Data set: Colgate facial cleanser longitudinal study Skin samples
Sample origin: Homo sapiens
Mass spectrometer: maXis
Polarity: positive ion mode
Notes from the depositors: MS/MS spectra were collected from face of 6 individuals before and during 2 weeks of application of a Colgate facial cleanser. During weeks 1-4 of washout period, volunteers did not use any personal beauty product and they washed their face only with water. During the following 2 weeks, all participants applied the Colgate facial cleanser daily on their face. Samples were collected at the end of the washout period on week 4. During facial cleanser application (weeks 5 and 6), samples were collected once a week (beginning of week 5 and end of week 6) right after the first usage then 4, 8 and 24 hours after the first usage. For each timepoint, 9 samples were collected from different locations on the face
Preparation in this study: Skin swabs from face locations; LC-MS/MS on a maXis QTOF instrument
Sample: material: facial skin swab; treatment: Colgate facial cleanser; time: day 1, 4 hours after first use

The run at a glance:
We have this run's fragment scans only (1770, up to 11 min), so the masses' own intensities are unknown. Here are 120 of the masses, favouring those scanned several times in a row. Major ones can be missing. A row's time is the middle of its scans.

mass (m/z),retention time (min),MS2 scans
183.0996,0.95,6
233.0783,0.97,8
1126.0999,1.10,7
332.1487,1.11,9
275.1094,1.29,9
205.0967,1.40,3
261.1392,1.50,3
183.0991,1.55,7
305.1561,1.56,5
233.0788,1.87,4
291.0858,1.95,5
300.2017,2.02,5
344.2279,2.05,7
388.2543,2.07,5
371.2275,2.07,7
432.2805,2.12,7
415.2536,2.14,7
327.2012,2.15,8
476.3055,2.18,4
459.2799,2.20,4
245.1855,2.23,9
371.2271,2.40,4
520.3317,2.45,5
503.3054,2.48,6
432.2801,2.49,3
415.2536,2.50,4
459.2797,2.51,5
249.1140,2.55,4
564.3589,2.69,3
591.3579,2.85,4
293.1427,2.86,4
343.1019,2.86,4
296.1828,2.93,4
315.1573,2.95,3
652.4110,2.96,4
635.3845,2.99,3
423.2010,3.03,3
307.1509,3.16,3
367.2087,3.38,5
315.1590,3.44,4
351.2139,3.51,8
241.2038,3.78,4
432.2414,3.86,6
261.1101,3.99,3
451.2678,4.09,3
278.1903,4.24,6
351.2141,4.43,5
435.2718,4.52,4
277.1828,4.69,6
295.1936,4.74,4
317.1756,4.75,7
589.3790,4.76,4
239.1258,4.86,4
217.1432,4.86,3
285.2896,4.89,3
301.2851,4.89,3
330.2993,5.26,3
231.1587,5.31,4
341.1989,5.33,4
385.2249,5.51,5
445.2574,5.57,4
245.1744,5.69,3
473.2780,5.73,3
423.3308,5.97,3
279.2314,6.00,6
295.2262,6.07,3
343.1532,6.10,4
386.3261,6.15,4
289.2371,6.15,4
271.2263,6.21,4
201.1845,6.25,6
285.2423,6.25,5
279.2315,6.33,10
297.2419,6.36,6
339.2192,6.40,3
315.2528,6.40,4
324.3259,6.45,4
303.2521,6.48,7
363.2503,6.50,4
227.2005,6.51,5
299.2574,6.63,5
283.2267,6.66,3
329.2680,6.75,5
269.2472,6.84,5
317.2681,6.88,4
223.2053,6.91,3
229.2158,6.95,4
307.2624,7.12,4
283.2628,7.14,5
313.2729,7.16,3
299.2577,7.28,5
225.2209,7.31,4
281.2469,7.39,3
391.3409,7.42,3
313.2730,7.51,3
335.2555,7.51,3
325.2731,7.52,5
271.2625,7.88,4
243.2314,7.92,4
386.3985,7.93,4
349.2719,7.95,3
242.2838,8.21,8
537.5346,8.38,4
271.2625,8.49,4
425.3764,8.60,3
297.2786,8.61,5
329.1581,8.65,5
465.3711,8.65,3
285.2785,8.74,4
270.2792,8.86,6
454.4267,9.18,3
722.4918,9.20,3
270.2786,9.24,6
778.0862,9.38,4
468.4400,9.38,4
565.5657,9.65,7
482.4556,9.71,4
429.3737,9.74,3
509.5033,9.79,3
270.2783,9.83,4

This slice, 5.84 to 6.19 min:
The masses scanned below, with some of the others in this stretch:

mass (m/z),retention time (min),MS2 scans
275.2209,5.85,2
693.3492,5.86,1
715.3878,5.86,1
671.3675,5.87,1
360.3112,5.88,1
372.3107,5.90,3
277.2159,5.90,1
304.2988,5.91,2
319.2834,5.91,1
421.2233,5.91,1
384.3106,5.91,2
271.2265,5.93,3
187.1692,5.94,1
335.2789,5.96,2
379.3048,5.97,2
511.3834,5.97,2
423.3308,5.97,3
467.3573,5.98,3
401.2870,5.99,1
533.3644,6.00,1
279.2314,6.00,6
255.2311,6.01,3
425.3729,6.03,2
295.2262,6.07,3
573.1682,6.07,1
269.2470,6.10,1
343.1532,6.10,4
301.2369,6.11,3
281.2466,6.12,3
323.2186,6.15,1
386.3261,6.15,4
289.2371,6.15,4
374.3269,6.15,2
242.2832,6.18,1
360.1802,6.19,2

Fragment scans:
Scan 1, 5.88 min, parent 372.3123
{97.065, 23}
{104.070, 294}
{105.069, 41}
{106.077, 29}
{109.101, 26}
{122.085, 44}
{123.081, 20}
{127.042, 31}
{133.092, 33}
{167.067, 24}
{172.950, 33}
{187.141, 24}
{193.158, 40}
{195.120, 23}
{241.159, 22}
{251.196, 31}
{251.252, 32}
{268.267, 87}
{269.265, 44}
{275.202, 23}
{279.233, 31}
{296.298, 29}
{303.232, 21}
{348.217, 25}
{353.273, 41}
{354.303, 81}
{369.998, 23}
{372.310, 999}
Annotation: Tentative composition C21H42NO4+. This scan alone may not settle the call.

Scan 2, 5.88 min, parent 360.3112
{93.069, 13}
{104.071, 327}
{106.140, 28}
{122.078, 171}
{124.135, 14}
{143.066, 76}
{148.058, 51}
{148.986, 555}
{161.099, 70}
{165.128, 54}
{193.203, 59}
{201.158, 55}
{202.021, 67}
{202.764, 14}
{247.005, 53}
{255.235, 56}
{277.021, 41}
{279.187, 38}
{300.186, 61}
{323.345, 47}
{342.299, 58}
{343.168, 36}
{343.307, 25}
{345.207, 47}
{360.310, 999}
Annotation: Tentative composition C20H42NO4+. This scan alone may not settle the call.

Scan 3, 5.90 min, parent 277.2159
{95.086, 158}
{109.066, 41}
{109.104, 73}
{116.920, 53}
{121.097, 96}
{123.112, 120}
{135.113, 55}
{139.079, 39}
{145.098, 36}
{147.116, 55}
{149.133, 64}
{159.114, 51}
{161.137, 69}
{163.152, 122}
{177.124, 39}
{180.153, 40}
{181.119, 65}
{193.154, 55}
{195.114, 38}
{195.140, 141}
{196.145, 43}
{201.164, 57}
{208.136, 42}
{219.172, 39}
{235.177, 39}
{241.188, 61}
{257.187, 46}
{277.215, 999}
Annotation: Composition C18H29O2+; not identified further.

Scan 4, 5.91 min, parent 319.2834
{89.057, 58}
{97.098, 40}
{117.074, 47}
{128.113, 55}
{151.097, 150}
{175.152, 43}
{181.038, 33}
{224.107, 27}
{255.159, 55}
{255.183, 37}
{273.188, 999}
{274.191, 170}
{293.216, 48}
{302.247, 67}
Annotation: Composition C18H39O4+; not identified further. This scan alone may not settle the call. Much of the strong signal is not assigned to this ion.

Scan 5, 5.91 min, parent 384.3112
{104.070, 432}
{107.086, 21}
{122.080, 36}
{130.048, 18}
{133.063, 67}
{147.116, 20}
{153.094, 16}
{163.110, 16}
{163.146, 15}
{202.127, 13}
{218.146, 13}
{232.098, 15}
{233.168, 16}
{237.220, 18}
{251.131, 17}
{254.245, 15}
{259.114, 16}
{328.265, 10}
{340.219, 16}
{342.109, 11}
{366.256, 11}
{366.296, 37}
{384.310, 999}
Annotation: Composition C22H42NO4+; not identified further. Confidence 0.97.
Fragment ions: 384.310 precursor; 237.220 C16H29O+; 147.116 C11H15+; 133.063 C9H9O+; 122.080 C4H12NO3+; 107.086 C8H11+; 104.070 C4H10NO2+

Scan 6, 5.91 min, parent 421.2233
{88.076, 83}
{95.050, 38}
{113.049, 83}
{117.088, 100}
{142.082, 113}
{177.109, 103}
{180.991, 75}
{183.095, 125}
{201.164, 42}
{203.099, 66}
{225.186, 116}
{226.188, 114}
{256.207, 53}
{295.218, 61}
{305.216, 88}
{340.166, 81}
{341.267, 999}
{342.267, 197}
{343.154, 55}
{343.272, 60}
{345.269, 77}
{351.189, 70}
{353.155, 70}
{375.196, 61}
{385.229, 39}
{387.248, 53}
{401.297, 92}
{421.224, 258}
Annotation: Likely formula C18H38O7S ([M+Na]+, ion C18H38NaO7S+). Confidence 0.84. Class: Organic sulfuric acids and derivatives. This scan alone may not settle the call.
Structure candidates for C18H38O7S [M+Na]+, most likely first: 2-[2-(2-dodecoxyethoxy)ethoxy]ethyl hydrogen sulfate, CCCCCCCCCCCCOCCOCCOCCOS(=O)(=O)O, p=37%; not listed, p=63%
Fragment ions: 421.224 precursor; 341.267 C18H38NaO4+ (loss of SO3); 305.216 C16H33O3S+; 225.186 C14H25O2+; 201.164 C15H21+

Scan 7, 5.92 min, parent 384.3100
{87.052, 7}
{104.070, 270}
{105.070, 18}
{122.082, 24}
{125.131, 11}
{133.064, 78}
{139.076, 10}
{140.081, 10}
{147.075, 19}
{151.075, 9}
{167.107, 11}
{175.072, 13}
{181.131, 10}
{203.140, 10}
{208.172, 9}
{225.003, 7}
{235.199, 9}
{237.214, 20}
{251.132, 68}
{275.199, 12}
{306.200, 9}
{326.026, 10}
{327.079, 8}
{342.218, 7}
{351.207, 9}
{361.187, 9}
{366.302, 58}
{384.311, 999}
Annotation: Composition C22H42NO4+; not identified further. Confidence 0.91.
Fragment ions: 384.311 precursor; 366.302 C22H40NO3+ (loss of H2O); 133.064 C9H9O+; 125.131 C9H17+; 122.082 C4H12NO3+; 104.070 C4H10NO2+

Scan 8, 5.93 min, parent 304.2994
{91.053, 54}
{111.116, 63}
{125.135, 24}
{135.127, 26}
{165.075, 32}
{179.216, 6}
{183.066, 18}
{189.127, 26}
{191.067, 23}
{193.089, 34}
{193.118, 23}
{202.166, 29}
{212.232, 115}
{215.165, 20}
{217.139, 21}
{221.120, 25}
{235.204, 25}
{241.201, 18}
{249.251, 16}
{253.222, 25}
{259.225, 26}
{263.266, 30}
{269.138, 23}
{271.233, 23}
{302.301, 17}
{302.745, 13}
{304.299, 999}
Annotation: Tentative composition C21H38N+.

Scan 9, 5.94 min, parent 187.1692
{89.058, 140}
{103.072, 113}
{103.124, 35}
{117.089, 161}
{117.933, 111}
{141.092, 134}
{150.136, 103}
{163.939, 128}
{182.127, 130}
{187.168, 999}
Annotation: Likely formula C11H22O2 ([M+H]+, ion C11H23O2+).

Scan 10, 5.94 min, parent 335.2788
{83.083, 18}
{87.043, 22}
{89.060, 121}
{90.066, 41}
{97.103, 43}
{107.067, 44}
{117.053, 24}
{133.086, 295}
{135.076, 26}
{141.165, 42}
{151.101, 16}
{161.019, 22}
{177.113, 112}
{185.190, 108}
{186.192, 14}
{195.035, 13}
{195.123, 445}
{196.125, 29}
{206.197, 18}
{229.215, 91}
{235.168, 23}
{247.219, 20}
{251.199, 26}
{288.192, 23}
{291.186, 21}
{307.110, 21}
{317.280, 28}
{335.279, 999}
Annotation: Tentatively 2-[2-[2-(2-decoxyethoxy)ethoxy]ethoxy]ethanol, CCCCCCCCCCOCCOCCOCCOCCO or a related isomer (C18H38O5, [M+H]+). Confidence 0.52. Class: Organooxygen compounds.
Fragment ions: 335.279 precursor; 251.199 C16H27O2+; 229.215 C14H29O2+; 195.123 C8H19O5+; 185.190 C12H25O+; 117.053 C5H9O3+; 87.043 C4H7O2+

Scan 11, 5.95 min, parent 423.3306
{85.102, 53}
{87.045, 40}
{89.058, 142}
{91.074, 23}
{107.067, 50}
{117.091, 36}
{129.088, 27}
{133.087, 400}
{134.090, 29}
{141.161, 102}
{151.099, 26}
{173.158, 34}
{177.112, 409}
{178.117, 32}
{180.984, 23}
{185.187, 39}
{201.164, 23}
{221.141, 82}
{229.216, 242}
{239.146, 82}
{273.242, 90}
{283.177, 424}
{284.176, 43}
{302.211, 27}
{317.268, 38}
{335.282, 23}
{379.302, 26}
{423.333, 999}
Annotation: Likely formula C22H46O7 ([M+H]+, ion C22H47O7+). Confidence 0.95. Class: Organooxygen compounds.
Structure candidates for C22H46O7 [M+H]+, most likely first: CCCCCCCCCCOCCOCCOCCOCCOCCOCCO, p=47%; CC(C)CCCCCCCOCCOCCOCCOCCOCCOCCO, p=4%; CCCCCC(CCC)COCCOCCOCCOCCOCCOCCO, p=4%; not listed, p=45%
Fragment ions: 423.333 precursor; 379.302 C20H43O6+ (loss of C2H4O); 317.268 C18H37O4+; 283.177 C12H27O7+; 273.242 C16H33O3+; 229.216 C14H29O2+; 201.164 C15H21+; 177.112 C8H17O4+; 133.087 C6H13O3+; 117.091 C6H13O2+; 85.102 C6H13+

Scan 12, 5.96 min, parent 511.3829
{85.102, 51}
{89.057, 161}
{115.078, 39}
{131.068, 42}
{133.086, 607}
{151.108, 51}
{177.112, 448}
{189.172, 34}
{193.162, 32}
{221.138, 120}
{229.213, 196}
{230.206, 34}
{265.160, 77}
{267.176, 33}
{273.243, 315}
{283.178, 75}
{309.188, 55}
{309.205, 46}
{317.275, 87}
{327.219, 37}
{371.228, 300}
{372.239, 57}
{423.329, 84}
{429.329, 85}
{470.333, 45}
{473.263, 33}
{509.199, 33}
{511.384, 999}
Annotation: Likely formula C26H54O9 ([M+H]+, ion C26H55O9+). Confidence 0.91.
Structure candidates for C26H54O9 [M+H]+, most likely first: CCCCCCCCCCOCCOCCOCCOCCOCCOCCOCCOCCO, p=26%; not listed, p=74%
Fragment ions: 511.384 precursor; 423.329 C22H47O7+ (loss of C4H8O2); 371.228 C16H35O9+; 309.188 C14H29O7+; 273.243 C16H33O3+; 267.176 C19H23O+; 221.138 C10H21O5+; 177.112 C8H17O4+; 133.086 C6H13O3+; 85.102 C6H13+

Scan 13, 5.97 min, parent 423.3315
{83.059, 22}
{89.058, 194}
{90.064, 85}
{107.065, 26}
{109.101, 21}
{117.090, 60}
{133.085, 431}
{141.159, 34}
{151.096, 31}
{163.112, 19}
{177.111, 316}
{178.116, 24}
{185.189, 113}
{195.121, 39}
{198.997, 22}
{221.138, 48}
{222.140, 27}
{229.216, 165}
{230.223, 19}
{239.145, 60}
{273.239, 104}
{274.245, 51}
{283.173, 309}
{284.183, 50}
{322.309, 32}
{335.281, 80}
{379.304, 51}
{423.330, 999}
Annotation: Likely formula C22H46O7 ([M+H]+, ion C22H47O7+). Confidence 0.95.
Structure candidates for C22H46O7 [M+H]+, most likely first: CCCCCCCCCCOCCOCCOCCOCCOCCOCCO, p=47%; CC(C)CCCCCCCOCCOCCOCCOCCOCCOCCO, p=4%; CCCCCC(CCC)COCCOCCOCCOCCOCCOCCO, p=4%; not listed, p=45%
Fragment ions: 423.330 precursor; 379.304 C20H43O6+ (loss of C2H4O); 335.281 C18H39O5+ (loss of C4H8O2); 283.173 C12H27O7+; 229.216 C14H29O2+; 221.138 C10H21O5+; 195.121 C8H19O5+; 185.189 C12H25O+; 177.111 C8H17O4+; 163.112 C11H15O+; 151.096 C6H15O4+; 133.085 C6H13O3+; 117.090 C6H13O2+; 109.101 C8H13+

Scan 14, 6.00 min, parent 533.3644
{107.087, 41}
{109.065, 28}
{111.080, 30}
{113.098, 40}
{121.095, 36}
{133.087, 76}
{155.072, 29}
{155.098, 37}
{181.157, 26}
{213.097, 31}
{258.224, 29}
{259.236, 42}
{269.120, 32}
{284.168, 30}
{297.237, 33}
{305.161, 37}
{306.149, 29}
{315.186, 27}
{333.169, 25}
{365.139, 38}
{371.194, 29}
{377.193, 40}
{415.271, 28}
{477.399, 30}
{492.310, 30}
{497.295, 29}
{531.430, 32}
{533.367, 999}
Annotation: Elutes with scan 12, and the two masses fit one molecule, C26H54O9, as [M+H]+ there and [M+Na]+ here. That would make the ion C26H54NaO9+.

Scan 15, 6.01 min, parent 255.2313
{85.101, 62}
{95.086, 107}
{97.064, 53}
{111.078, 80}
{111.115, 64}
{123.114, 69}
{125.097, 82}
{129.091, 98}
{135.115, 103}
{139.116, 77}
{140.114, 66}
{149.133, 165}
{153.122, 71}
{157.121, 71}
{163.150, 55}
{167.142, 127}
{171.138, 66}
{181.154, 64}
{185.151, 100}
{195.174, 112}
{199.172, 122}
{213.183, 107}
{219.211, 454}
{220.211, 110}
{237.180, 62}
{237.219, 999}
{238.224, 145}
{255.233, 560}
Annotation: Composition C16H31O2+; not identified further. Confidence 1.00.
Fragment ions: 255.233 precursor; 237.219 C16H29O+ (loss of H2O); 219.211 C16H27+ (loss of 2 H2O); 213.183 C13H25O2+ (loss of C3H6); 195.174 C13H23O+ (loss of C3H8O); 171.138 C10H19O2+ (loss of C6H12); 167.142 C11H19O+ (loss of C5H12O); 157.121 C9H17O2+ (loss of C7H14); 135.115 C10H15+; 129.091 C7H13O2+; 97.064 C6H9O+; 95.086 C7H11+; 85.101 C6H13+

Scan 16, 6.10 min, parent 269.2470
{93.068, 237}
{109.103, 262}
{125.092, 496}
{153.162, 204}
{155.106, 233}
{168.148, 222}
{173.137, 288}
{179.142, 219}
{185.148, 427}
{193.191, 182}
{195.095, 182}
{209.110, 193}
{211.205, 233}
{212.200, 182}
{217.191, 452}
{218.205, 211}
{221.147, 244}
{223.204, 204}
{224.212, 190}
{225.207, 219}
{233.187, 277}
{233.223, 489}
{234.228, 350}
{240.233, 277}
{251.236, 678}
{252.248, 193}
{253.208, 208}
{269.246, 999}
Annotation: Composition C17H33O2+; not identified further. Much of the strong signal is not assigned to this ion.

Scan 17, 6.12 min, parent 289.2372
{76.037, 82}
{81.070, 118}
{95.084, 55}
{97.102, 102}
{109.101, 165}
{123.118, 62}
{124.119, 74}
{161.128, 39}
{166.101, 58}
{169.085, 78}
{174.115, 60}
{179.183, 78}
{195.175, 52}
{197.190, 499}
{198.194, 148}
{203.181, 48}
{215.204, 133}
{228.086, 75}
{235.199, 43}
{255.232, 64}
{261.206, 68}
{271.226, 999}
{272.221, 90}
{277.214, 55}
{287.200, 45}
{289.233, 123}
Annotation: Likely formula C16H32O4 ([M+H]+, ion C16H33O4+). Confidence 0.93. Class: Glycerolipids. This scan alone may not settle the call.
Fragment ions: 289.233 precursor; 271.226 C16H31O3+ (loss of H2O); 261.206 C14H29O4+ (loss of C2H4); 197.190 C13H25O+ (loss of C3H8O3); 195.175 C13H23O+; 109.101 C8H13+; 97.102 C7H13+; 81.070 C6H9+

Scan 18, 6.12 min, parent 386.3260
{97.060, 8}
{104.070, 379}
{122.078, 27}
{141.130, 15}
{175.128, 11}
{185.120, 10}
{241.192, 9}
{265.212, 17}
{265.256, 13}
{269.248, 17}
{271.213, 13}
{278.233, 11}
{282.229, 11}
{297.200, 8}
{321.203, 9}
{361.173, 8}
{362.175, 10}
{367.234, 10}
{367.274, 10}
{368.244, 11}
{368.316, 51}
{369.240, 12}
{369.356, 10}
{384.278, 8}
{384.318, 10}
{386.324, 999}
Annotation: Composition C22H44NO4+; not identified further. Confidence 0.99.
Fragment ions: 386.324 precursor; 368.316 C22H42NO3+ (loss of H2O); 269.248 C17H33O2+; 104.070 C4H10NO2+

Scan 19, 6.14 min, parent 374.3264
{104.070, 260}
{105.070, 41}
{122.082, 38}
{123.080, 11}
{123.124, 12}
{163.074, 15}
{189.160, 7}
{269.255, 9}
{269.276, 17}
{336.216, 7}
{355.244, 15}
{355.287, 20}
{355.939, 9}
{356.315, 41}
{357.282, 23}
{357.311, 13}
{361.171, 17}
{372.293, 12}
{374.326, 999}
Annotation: Tentative composition C21H44NO4+. Confidence 0.68.
Fragment ions: 374.326 precursor; 356.315 C21H42NO3+ (loss of H2O); 123.080 C8H11O+; 122.082 C4H12NO3+; 104.070 C4H10NO2+

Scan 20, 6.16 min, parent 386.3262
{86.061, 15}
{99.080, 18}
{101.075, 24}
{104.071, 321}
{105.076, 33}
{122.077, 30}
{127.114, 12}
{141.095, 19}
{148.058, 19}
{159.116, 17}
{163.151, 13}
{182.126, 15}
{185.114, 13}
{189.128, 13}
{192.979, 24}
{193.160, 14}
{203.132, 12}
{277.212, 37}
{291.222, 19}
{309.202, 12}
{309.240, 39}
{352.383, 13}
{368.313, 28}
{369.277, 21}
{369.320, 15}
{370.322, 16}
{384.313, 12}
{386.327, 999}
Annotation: Composition C22H44NO4+; not identified further. Confidence 0.96.
Fragment ions: 386.327 precursor; 368.313 C22H42NO3+ (loss of H2O); 309.240 C19H33O3+; 193.160 C13H21O+; 189.128 C13H17O+; 159.116 C12H15+; 104.071 C4H10NO2+; 99.080 C6H11O+; 86.061 C4H8NO+

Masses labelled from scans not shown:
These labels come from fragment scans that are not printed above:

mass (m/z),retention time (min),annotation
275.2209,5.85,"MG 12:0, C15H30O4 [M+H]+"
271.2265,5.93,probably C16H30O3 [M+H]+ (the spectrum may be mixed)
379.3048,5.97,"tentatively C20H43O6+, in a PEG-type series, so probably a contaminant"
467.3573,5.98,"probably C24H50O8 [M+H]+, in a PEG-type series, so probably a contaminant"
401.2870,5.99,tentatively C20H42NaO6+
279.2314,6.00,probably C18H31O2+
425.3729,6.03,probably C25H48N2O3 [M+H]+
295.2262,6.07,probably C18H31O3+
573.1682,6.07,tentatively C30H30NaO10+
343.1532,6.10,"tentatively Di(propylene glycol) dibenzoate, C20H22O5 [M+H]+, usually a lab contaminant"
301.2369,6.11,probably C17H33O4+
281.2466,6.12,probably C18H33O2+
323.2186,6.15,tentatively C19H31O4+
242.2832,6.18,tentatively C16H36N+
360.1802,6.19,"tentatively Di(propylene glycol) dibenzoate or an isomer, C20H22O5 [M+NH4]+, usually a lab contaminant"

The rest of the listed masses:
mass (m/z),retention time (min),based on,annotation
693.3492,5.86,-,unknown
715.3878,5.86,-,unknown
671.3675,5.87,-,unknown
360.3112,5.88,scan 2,tentatively C20H42NO4+
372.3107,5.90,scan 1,tentatively C21H42NO4+
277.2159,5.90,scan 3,probably C18H29O2+
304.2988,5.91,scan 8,tentatively C21H38N+
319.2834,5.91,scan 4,probably C18H39O4+ (the spectrum may be mixed)
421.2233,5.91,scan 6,probably C18H38O7S [M+Na]+
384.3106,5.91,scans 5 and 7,C22H42NO4+
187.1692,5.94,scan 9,probably C11H22O2 [M+H]+
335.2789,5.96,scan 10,"tentatively 2-[2-[2-(2-decoxyethoxy)ethoxy]ethoxy]ethanol or an isomer, C18H38O5 [M+H]+, usually a lab contaminant"
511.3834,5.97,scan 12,"probably C26H54O9 [M+H]+, in a PEG-type series, so probably a contaminant"
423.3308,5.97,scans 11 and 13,"probably C22H46O7 [M+H]+, in a PEG-type series, so probably a contaminant"
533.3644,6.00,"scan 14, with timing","probably [M+Na]+ of the molecule that gives 511.3834 (C26H54O9), in a PEG-type series, so probably a contaminant"
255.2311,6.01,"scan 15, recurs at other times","C16H31O2+ (perhaps background, or a peak's tail)"
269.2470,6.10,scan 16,probably C17H33O2+ (the spectrum may be mixed)
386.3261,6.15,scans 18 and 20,C22H44NO4+
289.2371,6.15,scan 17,probably C16H32O4 [M+H]+
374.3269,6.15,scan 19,tentatively C21H44NO4+

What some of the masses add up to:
- At 5.97 min, 2 masses probably come from one molecule, C26H54O9, in a PEG-type series, so probably a contaminant: 511.3834 [M+H]+ and 533.3644 [M+Na]+.